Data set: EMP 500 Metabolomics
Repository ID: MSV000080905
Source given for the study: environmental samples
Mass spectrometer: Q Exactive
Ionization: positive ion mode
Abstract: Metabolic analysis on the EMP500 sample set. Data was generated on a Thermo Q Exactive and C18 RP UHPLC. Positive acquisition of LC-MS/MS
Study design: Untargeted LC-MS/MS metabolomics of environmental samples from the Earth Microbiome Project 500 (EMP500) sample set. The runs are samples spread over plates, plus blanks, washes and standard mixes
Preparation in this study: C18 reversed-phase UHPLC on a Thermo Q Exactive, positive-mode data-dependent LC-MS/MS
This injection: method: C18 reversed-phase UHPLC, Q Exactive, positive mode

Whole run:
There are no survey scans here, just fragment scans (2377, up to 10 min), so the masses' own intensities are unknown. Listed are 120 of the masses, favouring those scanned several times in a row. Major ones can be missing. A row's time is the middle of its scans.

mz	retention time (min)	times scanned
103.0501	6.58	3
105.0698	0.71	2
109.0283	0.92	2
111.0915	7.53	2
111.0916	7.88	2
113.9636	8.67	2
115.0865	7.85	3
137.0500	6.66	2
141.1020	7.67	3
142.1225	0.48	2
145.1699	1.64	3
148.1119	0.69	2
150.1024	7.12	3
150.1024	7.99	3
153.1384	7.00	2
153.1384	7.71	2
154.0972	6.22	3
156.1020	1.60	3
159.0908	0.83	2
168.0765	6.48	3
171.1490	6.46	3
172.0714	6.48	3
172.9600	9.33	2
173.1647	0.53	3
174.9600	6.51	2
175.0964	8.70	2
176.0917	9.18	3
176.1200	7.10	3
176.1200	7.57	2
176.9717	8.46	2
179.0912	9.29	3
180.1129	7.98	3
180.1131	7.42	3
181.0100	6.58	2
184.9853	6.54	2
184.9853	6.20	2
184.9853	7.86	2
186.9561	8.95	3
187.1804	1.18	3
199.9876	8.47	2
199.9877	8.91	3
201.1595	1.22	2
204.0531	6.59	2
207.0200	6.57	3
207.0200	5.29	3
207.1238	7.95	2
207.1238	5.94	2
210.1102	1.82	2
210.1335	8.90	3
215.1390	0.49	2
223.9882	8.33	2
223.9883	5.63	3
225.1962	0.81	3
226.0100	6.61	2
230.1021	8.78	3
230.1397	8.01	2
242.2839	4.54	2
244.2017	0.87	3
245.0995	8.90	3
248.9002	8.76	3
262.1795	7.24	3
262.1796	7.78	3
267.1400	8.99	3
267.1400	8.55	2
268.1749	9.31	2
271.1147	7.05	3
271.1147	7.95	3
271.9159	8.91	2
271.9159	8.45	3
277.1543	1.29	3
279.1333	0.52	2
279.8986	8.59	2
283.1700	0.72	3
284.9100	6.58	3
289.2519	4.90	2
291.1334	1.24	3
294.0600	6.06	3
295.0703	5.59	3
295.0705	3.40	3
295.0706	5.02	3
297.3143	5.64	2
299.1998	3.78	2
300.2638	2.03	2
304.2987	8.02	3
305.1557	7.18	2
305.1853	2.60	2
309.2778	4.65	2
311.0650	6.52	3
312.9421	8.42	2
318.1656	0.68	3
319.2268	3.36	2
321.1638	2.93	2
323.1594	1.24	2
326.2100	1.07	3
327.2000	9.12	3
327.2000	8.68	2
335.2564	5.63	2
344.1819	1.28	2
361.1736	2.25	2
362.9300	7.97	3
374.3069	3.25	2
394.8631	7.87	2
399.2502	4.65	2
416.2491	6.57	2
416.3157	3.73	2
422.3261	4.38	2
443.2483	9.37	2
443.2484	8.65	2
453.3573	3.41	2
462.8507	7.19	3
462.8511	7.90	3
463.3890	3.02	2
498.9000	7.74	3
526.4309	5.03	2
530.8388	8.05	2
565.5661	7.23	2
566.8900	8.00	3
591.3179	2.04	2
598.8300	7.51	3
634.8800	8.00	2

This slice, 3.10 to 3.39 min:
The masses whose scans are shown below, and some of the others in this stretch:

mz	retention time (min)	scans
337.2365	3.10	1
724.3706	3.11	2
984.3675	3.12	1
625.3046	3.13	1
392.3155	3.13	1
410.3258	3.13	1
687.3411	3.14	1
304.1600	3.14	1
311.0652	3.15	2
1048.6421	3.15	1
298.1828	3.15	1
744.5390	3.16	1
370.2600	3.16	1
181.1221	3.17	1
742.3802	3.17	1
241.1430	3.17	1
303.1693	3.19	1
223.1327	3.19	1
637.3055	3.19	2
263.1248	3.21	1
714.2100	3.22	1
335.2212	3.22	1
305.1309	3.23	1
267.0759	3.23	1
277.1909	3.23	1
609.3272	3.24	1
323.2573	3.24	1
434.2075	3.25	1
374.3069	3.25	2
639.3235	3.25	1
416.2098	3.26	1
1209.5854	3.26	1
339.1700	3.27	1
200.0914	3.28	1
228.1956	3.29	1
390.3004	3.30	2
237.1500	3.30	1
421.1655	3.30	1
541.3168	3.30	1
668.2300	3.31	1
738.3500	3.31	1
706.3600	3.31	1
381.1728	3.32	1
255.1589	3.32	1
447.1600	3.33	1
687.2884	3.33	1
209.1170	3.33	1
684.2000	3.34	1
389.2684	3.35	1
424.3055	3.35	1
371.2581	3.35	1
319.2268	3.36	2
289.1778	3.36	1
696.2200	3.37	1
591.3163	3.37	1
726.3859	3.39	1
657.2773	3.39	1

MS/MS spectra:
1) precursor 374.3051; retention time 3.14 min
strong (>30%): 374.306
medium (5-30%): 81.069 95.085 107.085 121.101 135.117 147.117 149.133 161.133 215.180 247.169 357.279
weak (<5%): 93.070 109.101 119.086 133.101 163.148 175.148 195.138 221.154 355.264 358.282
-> The ion is C24H40NO2+. Estimated probability 1.00.
Assigned peaks:
- 81.069 = C6H9+
- 93.070 = C7H9+
- 95.085 = C7H11+
- 107.085 = C8H11+
- 109.101 = C8H13+
- 119.086 = C9H11+
- 121.101 = C9H13+
- 133.101 = C10H13+
- 135.117 = C10H15+
- 147.117 = C11H15+
- 149.133 = C11H17+
- 161.133 = C12H17+
- 163.148 = C12H19+
- 175.148 = C13H19+ (loss of C11H21NO2)
- 195.138 = C12H19O2+ (loss of C12H21N)
- 215.180 = C16H23+ (loss of C8H17NO2)
- 221.154 = C14H21O2+ (loss of C10H19N)
- 247.169 = C16H23O2+ (loss of C8H17N)
- 357.279 = C24H37O2+ (loss of NH3)
- 374.306 = C24H40NO2+ (precursor)

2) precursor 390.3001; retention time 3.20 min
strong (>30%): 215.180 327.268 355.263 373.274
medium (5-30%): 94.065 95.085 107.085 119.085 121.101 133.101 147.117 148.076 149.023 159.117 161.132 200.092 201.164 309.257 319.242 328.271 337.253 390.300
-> The ion is C24H40NO3+. Estimated probability 0.99.
Assigned peaks:
- 94.065 = C6H8N+
- 95.085 = C7H11+
- 107.085 = C8H11+
- 119.085 = C9H11+
- 121.101 = C9H13+
- 133.101 = C10H13+
- 147.117 = C11H15+
- 148.076 = C9H10NO+
- 149.023 = C8H5O3+
- 159.117 = C12H15+
- 161.132 = C12H17+
- 201.164 = C15H21+ (loss of C9H19NO3)
- 215.180 = C16H23+ (loss of C8H17NO3)
- 309.257 = C23H33+
- 319.242 = C24H31+
- 327.268 = C23H35O+ (loss of CH5NO2)
- 337.253 = C24H33O+ (loss of 2 H2O + NH3)
- 355.263 = C24H35O2+ (loss of H2O + NH3)
- 373.274 = C24H37O3+ (loss of NH3)
- 390.300 = C24H40NO3+ (precursor)

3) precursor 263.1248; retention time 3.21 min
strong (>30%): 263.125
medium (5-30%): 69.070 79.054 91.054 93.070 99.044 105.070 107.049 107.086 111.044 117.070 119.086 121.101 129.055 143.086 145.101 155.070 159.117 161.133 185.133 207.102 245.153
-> Tentative composition C10H19N2O6+. The call may need more than this one scan. Estimated probability 0.62.
Assigned peaks:
- 69.070 = C5H9+ (loss of C5H10N2O6)
- 79.054 = C6H7+ (loss of C4H12N2O6)
- 91.054 = C7H7+
- 93.070 = C7H9+ (loss of C3H10N2O6)
- 99.044 = C5H7O2+ (loss of C5H12N2O4)
- 105.070 = C8H9+
- 107.049 = C7H7O+
- 107.086 = C8H11+ (loss of C2H8N2O6)
- 111.044 = C6H7O2+ (loss of C4H12N2O4)
- 117.070 = C9H9+
- 119.086 = C9H11+
- 121.101 = C9H13+ (loss of CH6N2O6)
- 129.055 = C6H9O3+ (loss of C4H10N2O3)
- 155.070 = C8H11O3+ (loss of C2H8N2O3)
- 263.125 = C10H19N2O6+ (precursor)

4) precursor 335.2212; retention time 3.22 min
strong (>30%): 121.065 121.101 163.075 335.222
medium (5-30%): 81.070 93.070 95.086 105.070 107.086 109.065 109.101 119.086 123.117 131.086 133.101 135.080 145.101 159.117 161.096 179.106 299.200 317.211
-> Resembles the [M+H-2H2O]+ spectrum of FA 18:2;O3 (m/z 293.2111); the precursor differs by +C2H2O. That gives C20H31O4+. The link is tentative.
Assigned peaks:
- 81.070 = C6H9+
- 93.070 = C7H9+
- 95.086 = C7H11+
- 105.070 = C8H9+
- 107.086 = C8H11+
- 109.065 = C7H9O+
- 109.101 = C8H13+
- 119.086 = C9H11+
- 121.065 = C8H9O+
- 121.101 = C9H13+
- 123.117 = C9H15+
- 131.086 = C10H11+
- 133.101 = C10H13+
- 135.080 = C9H11O+
- 145.101 = C11H13+ (loss of C9H18O4)
- 159.117 = C12H15+ (loss of C8H16O4)
- 161.096 = C11H13O+ (loss of C9H18O3)
- 163.075 = C10H11O2+ (loss of C10H20O2)
- 179.106 = C11H15O2+ (loss of C9H16O2)
- 299.200 = C20H27O2+ (loss of 2 H2O)
- 317.211 = C20H29O3+ (loss of H2O)
- 335.222 = C20H31O4+ (precursor)

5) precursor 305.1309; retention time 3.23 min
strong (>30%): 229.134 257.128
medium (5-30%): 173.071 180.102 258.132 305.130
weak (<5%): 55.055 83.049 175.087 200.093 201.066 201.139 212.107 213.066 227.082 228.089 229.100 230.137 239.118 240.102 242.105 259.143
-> Tentative composition C16H21N2O2S+. Estimated probability 0.74.
Assigned peaks:
- 173.071 = C10H9N2O+ (loss of C6H12OS)
- 180.102 = C10H14NO2+ (loss of C6H7NS)
- 201.066 = C11H9N2O2+ (loss of C5H12S)
- 229.134 = C14H17N2O+ (loss of C2H4OS)
- 257.128 = C15H17N2O2+ (loss of CH4S)
- 305.130 = C16H21N2O2S+ (precursor)

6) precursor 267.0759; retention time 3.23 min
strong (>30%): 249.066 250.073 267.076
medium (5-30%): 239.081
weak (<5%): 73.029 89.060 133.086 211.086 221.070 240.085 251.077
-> C15H11N2O3+; most likely C15H10N2O3 as [M+H]+. No structure assigned. Estimated probability 0.97.
Assigned peaks:
- 73.029 = C3H5O2+ (loss of C12H6N2O)
- 239.081 = C14H11N2O2+ (loss of CO)
- 249.066 = C15H9N2O2+ (loss of H2O)
- 250.073 = C15H10N2O2+•
- 267.076 = C15H11N2O3+ (precursor)
Ranked candidates for C15H10N2O3 [M+H]+:
- 0.04 COc1ccc2c3cc[n+]([O-])c4ccc(=O)n(c2c1)c34
- 0.04 2,12-dihydroxybenzimidazolo[2,1-a]isoquinolin-3-one, O=c1cc2ccn3c4ccccc4n(O)c3c-2cc1O
- 0.03 [O-][n+]1c2c(O)cccc2cc2c1c1ccccc1n2O (in silico)
- 0.89 not listed

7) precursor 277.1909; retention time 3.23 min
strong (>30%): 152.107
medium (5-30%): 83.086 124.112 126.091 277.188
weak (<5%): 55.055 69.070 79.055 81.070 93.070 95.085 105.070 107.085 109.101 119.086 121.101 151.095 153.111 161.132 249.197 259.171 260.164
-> Tentative composition C16H25N2O2+. Estimated probability 0.51.
Assigned peaks:
- 81.070 = C6H9+ (loss of C10H16N2O2)
- 83.086 = C6H11+ (loss of C10H14N2O2)
- 93.070 = C7H9+ (loss of C9H16N2O2)
- 107.085 = C8H11+ (loss of C8H14N2O2)
- 124.112 = C8H14N+ (loss of C8H11NO2)
- 126.091 = C7H12NO+ (loss of C9H13NO)
- 152.107 = C9H14NO+ (loss of C7H11NO)
- 277.188 = C16H25N2O2+ (precursor)

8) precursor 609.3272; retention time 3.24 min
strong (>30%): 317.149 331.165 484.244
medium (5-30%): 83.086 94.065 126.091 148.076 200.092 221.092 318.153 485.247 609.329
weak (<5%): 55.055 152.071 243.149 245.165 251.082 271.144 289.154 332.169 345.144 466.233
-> C33H45N4O7+; most likely C33H44N4O7 as [M+H]+. No structure assigned. Estimated probability 0.94.
Assigned peaks:
- 55.055 = C4H7+
- 83.086 = C6H11+
- 94.065 = C6H8N+
- 126.091 = C7H12NO+
- 148.076 = C9H10NO+
- 200.092 = C9H14NO4+
- 221.092 = C11H13N2O3+
- 289.154 = C16H21N2O3+
- 317.149 = C17H21N2O4+
- 331.165 = C18H23N2O4+
- 345.144 = C18H21N2O5+
- 466.233 = C26H32N3O5+ (loss of C7H13NO2)
- 484.244 = C26H34N3O6+ (loss of C7H11NO)
- 609.329 = C33H45N4O7+ (precursor)

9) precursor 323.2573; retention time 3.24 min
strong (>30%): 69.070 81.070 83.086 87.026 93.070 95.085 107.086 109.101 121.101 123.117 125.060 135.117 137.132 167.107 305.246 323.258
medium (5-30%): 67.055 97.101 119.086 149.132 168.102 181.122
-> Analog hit: FA 20:3 | [M+H-H2O]+ | delta +34.0055 | +H2O2. Ion formula C20H35O3+. The scaffold is a hypothesis.
Assigned peaks:
- 67.055 = C5H7+
- 69.070 = C5H9+
- 81.070 = C6H9+
- 83.086 = C6H11+
- 93.070 = C7H9+
- 95.085 = C7H11+
- 97.101 = C7H13+
- 107.086 = C8H11+
- 109.101 = C8H13+
- 119.086 = C9H11+
- 121.101 = C9H13+
- 123.117 = C9H15+
- 125.060 = C7H9O2+ (loss of C13H26O)
- 135.117 = C10H15+ (loss of C10H20O3)
- 137.132 = C10H17+ (loss of C10H18O3)
- 149.132 = C11H17+ (loss of C9H18O3)
- 167.107 = C10H15O2+ (loss of C10H20O)
- 181.122 = C11H17O2+ (loss of C9H18O)
- 323.258 = C20H35O3+ (precursor)

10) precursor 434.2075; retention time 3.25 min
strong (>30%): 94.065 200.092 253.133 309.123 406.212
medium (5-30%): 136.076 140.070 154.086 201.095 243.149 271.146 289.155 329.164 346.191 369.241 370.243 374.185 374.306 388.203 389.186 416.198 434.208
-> Tentative composition C25H28N3O4+. Estimated probability 0.80.
Assigned peaks:
- 94.065 = C6H8N+
- 136.076 = C8H10NO+
- 140.070 = C7H10NO2+
- 154.086 = C8H12NO2+
- 200.092 = C9H14NO4+
- 243.149 = C15H19N2O+ (loss of C10H9NO3)
- 253.133 = C16H17N2O+ (loss of C9H11NO3)
- 289.155 = C16H21N2O3+ (loss of C9H7NO)
- 309.123 = C18H17N2O3+ (loss of C7H11NO)
- 329.164 = C22H21N2O+ (loss of C3H7NO3)
- 346.191 = C22H24N3O+ (loss of C3H4O3)
- 374.185 = C23H24N3O2+ (loss of C2H4O2)
- 388.203 = C24H26N3O2+ (loss of CH2O2)
- 389.186 = C24H25N2O3+ (loss of CH3NO)
- 406.212 = C24H28N3O3+ (loss of CO)
- 416.198 = C25H26N3O3+ (loss of H2O)
- 434.208 = C25H28N3O4+ (precursor)

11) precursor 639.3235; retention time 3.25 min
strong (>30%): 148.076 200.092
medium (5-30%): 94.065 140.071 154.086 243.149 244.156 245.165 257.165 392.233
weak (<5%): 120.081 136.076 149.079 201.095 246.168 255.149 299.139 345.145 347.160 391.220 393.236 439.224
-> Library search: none. Formula: undetermined. Low-mass fragments fit 154.086 C8H12NO2+, 140.071 C7H10NO2+, 94.065 C6H8N+.

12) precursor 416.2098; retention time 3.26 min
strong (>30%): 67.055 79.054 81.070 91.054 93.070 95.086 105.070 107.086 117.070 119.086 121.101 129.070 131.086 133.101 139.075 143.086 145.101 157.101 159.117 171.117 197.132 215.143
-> C20H34NO6S+; most likely C20H30O6S as [M+NH4]+. No structure assigned. This ion alone may not settle the call. Estimated probability 0.84.
Assigned peaks:
- 67.055 = C5H7+
- 79.054 = C6H7+
- 81.070 = C6H9+
- 91.054 = C7H7+
- 93.070 = C7H9+
- 95.086 = C7H11+
- 105.070 = C8H9+
- 107.086 = C8H11+
- 117.070 = C9H9+
- 119.086 = C9H11+
- 121.101 = C9H13+
- 129.070 = C10H9+
- 131.086 = C10H11+
- 133.101 = C10H13+
- 139.075 = C8H11O2+
- 143.086 = C11H11+
- 145.101 = C11H13+
- 157.101 = C12H13+
- 159.117 = C12H15+
- 171.117 = C13H15+
- 197.132 = C15H17+
- 215.143 = C15H19O+

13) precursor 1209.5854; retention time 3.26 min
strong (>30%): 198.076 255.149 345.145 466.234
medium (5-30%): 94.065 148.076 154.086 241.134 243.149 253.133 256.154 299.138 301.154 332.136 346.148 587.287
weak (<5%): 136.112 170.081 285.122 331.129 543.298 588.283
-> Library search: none. Formula: undetermined. Low-mass fragments fit 154.086 C8H12NO2+, 94.065 C6H8N+.

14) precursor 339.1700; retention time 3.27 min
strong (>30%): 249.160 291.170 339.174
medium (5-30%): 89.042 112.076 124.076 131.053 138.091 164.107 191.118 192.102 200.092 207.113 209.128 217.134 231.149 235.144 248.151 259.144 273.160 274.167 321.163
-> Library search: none. Tentative formulas, best first: C20H23N2O3+, score 0.64. If right, neutral C20H22N2O3, [M+H]+. Assuming C20H23N2O3+: assigned product ions: 273.160 C16H21N2O2+, 259.144 C15H19N2O2+, 235.144 C13H19N2O2+, 231.149 C14H19N2O+, 217.134 C13H17N2O+, 209.128 C11H17N2O2+, 207.113 C11H15N2O2+, 192.102 C11H14NO2+, 191.118 C11H15N2O+, 164.107 C10H14NO+, 138.091 C8H12NO+, 124.076 C7H10NO+, 112.076 C6H10NO+.

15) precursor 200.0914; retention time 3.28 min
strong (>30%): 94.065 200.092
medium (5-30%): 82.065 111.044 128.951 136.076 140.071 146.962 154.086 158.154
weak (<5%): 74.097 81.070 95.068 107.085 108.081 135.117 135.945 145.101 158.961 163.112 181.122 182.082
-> The ion is C9H14NO4+. Estimated probability 1.00.
Assigned peaks:
- 82.065 = C5H8N+ (loss of C4H6O4)
- 94.065 = C6H8N+ (loss of C3H6O4)
- 111.044 = C6H7O2+ (loss of C3H7NO2)
- 136.076 = C8H10NO+ (loss of CH2O2 + H2O)
- 140.071 = C7H10NO2+ (loss of C2H4O2)
- 154.086 = C8H12NO2+ (loss of CH2O2)
- 200.092 = C9H14NO4+ (precursor)

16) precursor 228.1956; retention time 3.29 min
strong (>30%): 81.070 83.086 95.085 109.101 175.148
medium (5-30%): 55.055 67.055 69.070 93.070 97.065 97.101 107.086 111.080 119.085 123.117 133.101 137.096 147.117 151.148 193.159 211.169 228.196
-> The ion is C13H26NO2+. Estimated probability 1.00.
Assigned peaks:
- 55.055 = C4H7+ (loss of C9H19NO2)
- 67.055 = C5H7+ (loss of C8H19NO2)
- 69.070 = C5H9+ (loss of C8H17NO2)
- 81.070 = C6H9+ (loss of C7H17NO2)
- 83.086 = C6H11+ (loss of C7H15NO2)
- 93.070 = C7H9+
- 95.085 = C7H11+ (loss of C6H15NO2)
- 97.065 = C6H9O+ (loss of C7H17NO)
- 97.101 = C7H13+ (loss of C6H13NO2)
- 107.086 = C8H11+
- 109.101 = C8H13+ (loss of C5H13NO2)
- 111.080 = C7H11O+ (loss of C6H15NO)
- 119.085 = C9H11+
- 123.117 = C9H15+ (loss of C4H11NO2)
- 133.101 = C10H13+
- 147.117 = C11H15+
- 151.148 = C11H19+ (loss of C2H7NO2)
- 175.148 = C13H19+ (loss of 2 H2O + NH3)
- 193.159 = C13H21O+ (loss of H2O + NH3)
- 211.169 = C13H23O2+ (loss of NH3)
- 228.196 = C13H26NO2+ (precursor)

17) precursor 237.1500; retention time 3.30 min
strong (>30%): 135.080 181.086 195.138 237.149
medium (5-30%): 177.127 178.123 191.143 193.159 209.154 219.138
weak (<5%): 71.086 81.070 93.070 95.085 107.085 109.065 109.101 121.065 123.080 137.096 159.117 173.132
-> The ion is C14H21O3+. Estimated probability 0.91.
Assigned peaks:
- 71.086 = C5H11+ (loss of C9H10O3)
- 81.070 = C6H9+ (loss of C8H12O3)
- 93.070 = C7H9+ (loss of C7H12O3)
- 95.085 = C7H11+ (loss of C7H10O3)
- 107.085 = C8H11+ (loss of C6H10O3)
- 109.065 = C7H9O+ (loss of C7H12O2)
- 121.065 = C8H9O+ (loss of C6H12O2)
- 123.080 = C8H11O+ (loss of C6H10O2)
- 135.080 = C9H11O+ (loss of C5H10O2)
- 137.096 = C9H13O+ (loss of C5H8O2)
- 159.117 = C12H15+ (loss of C2H6O3)
- 173.132 = C13H17+ (loss of CH2O2 + H2O)
- 177.127 = C12H17O+ (loss of C2H4O2)
- 181.086 = C10H13O3+ (loss of C4H8)
- 191.143 = C13H19O+ (loss of CH2O2)
- 193.159 = C13H21O+ (loss of CO2)
- 195.138 = C12H19O2+ (loss of C2H2O)
- 209.154 = C13H21O2+ (loss of CO)
- 219.138 = C14H19O2+ (loss of H2O)
- 237.149 = C14H21O3+ (precursor)

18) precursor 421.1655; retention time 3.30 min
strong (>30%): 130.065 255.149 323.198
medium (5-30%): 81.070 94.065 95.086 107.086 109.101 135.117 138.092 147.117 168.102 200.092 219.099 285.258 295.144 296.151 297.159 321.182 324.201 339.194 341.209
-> Comes out with scan 12, and the two masses fit one molecule, C20H30O6S, as [M+NH4]+ there and [M+Na]+ here. That would make the ion C20H30NaO6S+.

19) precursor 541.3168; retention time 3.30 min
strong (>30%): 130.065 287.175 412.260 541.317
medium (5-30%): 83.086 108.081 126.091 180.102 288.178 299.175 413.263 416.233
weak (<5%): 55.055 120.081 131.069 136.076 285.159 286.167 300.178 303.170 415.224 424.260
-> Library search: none. Formula: undetermined. Low-mass fragments fit 130.065 C9H8N+, 126.091 C7H12NO+, 108.081 C7H10N+, 83.086 C6H11+.

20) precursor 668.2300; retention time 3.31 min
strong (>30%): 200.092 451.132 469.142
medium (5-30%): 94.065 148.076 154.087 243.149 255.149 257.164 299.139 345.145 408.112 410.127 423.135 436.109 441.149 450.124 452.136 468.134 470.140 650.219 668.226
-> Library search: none. Tentative formulas, best first: C29H38N3O15+, score 0.32. Low-mass fragments fit 154.087 C8H12NO2+, 94.065 C6H8N+.

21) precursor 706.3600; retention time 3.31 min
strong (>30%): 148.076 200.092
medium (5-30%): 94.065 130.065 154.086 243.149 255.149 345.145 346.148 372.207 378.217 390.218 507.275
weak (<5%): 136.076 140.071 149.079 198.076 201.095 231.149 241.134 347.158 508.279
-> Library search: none. Formula: undetermined. Low-mass fragments fit 154.086 C8H12NO2+, 130.065 C9H8N+, 94.065 C6H8N+.

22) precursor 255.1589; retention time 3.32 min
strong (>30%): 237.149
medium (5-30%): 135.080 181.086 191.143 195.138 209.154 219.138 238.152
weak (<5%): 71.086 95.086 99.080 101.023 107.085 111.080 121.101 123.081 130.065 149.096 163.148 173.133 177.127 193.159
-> C14H23O4+; most likely C14H22O4 as [M+H]+. No structure assigned. Estimated probability 0.97.
Assigned peaks:
- 135.080 = C9H11O+ (loss of C5H12O3)
- 181.086 = C10H13O3+ (loss of C4H10O)
- 191.143 = C13H19O+ (loss of CH2O2 + H2O)
- 195.138 = C12H19O2+ (loss of C2H4O2)
- 209.154 = C13H21O2+ (loss of CH2O2)
- 219.138 = C14H19O2+ (loss of 2 H2O)
- 237.149 = C14H21O3+ (loss of H2O)

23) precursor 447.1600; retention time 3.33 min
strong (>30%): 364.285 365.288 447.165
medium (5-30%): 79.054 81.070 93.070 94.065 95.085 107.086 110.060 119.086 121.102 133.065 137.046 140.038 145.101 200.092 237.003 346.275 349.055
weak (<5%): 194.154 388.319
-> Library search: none. Formula: undetermined. Low-mass fragments fit 145.101 C11H13+, 121.102 C9H13+, 119.086 C9H11+, 110.060 C6H8NO+, 107.086 C8H11+, 95.085 C7H11+, 94.065 C6H8N+, 93.070 C7H9+, 81.070 C6H9+, 79.054 C6H7+.

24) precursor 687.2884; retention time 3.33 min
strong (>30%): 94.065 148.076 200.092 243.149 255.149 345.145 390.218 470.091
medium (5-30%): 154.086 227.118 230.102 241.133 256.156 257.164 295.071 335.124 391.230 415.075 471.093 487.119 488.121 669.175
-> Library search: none. Formula: undetermined. Low-mass fragments fit 154.086 C8H12NO2+, 94.065 C6H8N+.

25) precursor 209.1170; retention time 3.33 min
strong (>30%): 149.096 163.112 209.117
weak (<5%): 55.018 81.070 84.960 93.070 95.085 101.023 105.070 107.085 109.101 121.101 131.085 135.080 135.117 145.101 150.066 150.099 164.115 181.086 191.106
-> The ion is C12H17O3+. Estimated probability 0.99.
Assigned peaks:
- 101.023 = C4H5O3+ (loss of C8H12)
- 107.085 = C8H11+ (loss of C4H6O3)
- 109.101 = C8H13+ (loss of C4H4O3)
- 121.101 = C9H13+ (loss of C3H4O3)
- 135.080 = C9H11O+ (loss of C3H6O2)
- 145.101 = C11H13+ (loss of CH2O2 + H2O)
- 149.096 = C10H13O+ (loss of C2H4O2)
- 163.112 = C11H15O+ (loss of CH2O2)
- 191.106 = C12H15O2+ (loss of H2O)
- 209.117 = C12H17O3+ (precursor)

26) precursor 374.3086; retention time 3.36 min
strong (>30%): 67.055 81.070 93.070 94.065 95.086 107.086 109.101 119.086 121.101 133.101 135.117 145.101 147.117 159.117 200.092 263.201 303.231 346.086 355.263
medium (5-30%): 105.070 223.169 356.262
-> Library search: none. Formula: undetermined. Low-mass fragments fit 159.117 C12H15+, 147.117 C11H15+, 145.101 C11H13+, 135.117 C10H15+, 133.101 C10H13+, 121.101 C9H13+, 119.086 C9H11+, 109.101 C8H13+, 107.086 C8H11+, 105.070 C8H9+, 95.086 C7H11+, 94.065 C6H8N+, 93.070 C7H9+, 81.070 C6H9+, 67.055 C5H7+.

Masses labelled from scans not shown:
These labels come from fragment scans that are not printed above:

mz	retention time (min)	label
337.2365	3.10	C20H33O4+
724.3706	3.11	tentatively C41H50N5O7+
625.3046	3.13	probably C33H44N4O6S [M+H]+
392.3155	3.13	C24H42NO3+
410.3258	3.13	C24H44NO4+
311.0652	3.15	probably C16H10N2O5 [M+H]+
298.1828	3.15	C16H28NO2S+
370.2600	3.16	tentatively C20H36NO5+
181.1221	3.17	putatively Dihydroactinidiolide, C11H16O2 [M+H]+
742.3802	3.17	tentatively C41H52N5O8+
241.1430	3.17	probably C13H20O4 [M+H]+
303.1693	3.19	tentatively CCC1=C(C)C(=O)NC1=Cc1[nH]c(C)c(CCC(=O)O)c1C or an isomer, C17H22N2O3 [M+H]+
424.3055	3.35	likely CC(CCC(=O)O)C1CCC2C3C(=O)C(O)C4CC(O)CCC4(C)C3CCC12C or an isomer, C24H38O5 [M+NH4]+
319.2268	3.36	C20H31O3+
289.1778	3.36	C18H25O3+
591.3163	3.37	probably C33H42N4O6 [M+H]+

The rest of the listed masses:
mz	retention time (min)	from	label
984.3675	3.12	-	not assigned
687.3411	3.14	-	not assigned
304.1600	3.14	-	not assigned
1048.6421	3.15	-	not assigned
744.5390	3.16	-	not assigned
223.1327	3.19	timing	probably [M+H-H2O]+ of the molecule that gives 241.1430 (C13H20O4)
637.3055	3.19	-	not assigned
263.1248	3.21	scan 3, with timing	tentatively C10H19N2O6+, though it may just be [M+Na]+ of the molecule that gives 241.1430 (C13H20O4)
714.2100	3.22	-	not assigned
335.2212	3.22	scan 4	C20H31O4+
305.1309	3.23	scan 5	tentatively C16H21N2O2S+
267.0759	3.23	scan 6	probably C15H10N2O3 [M+H]+
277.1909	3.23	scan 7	tentatively C16H25N2O2+
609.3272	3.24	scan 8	probably C33H44N4O7 [M+H]+
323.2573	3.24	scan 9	C20H35O3+
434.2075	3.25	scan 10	tentatively C25H28N3O4+
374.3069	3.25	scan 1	C24H40NO2+
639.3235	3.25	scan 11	not assigned
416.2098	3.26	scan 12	probably C20H30O6S [M+NH4]+
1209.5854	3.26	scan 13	not assigned
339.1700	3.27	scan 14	not assigned
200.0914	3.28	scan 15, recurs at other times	C9H14NO4+ (perhaps background, or a peak's tail)
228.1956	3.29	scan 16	C13H26NO2+
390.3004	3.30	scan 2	C24H40NO3+
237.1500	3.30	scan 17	C14H21O3+
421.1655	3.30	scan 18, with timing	probably [M+Na]+ of the molecule that gives 416.2098 (C20H30O6S)
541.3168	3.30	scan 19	not assigned
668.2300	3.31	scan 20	not assigned
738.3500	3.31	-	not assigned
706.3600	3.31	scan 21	not assigned
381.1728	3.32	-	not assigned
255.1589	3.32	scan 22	probably C14H22O4 [M+H]+
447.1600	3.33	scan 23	not assigned
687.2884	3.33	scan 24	not assigned
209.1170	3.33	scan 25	C12H17O3+
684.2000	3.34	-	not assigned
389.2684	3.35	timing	probably [M+H-H2O]+ of the molecule that gives 424.3055 (C24H38O5)
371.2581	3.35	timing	probably [M+H-2H2O]+ of the molecule that gives 424.3055 (C24H38O5)
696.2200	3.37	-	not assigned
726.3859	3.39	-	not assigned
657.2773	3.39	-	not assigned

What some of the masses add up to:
- At 3.17 min, 2 masses probably come from one molecule, C13H20O4: 241.1430 [M+H]+ and 223.1327 [M+H-H2O]+.
- At 3.26 min, 2 masses probably come from one molecule, C20H30O6S: 416.2098 [M+NH4]+ and 421.1655 [M+Na]+.
- At 3.35 min, 3 masses probably come from one molecule, likely CC(CCC(=O)O)C1CCC2C3C(=O)C(O)C4CC(O)CCC4(C)C3CCC12C or an isomer (C24H38O5): 424.3055 [M+NH4]+, 389.2684 [M+H-H2O]+ and 371.2581 [M+H-2H2O]+.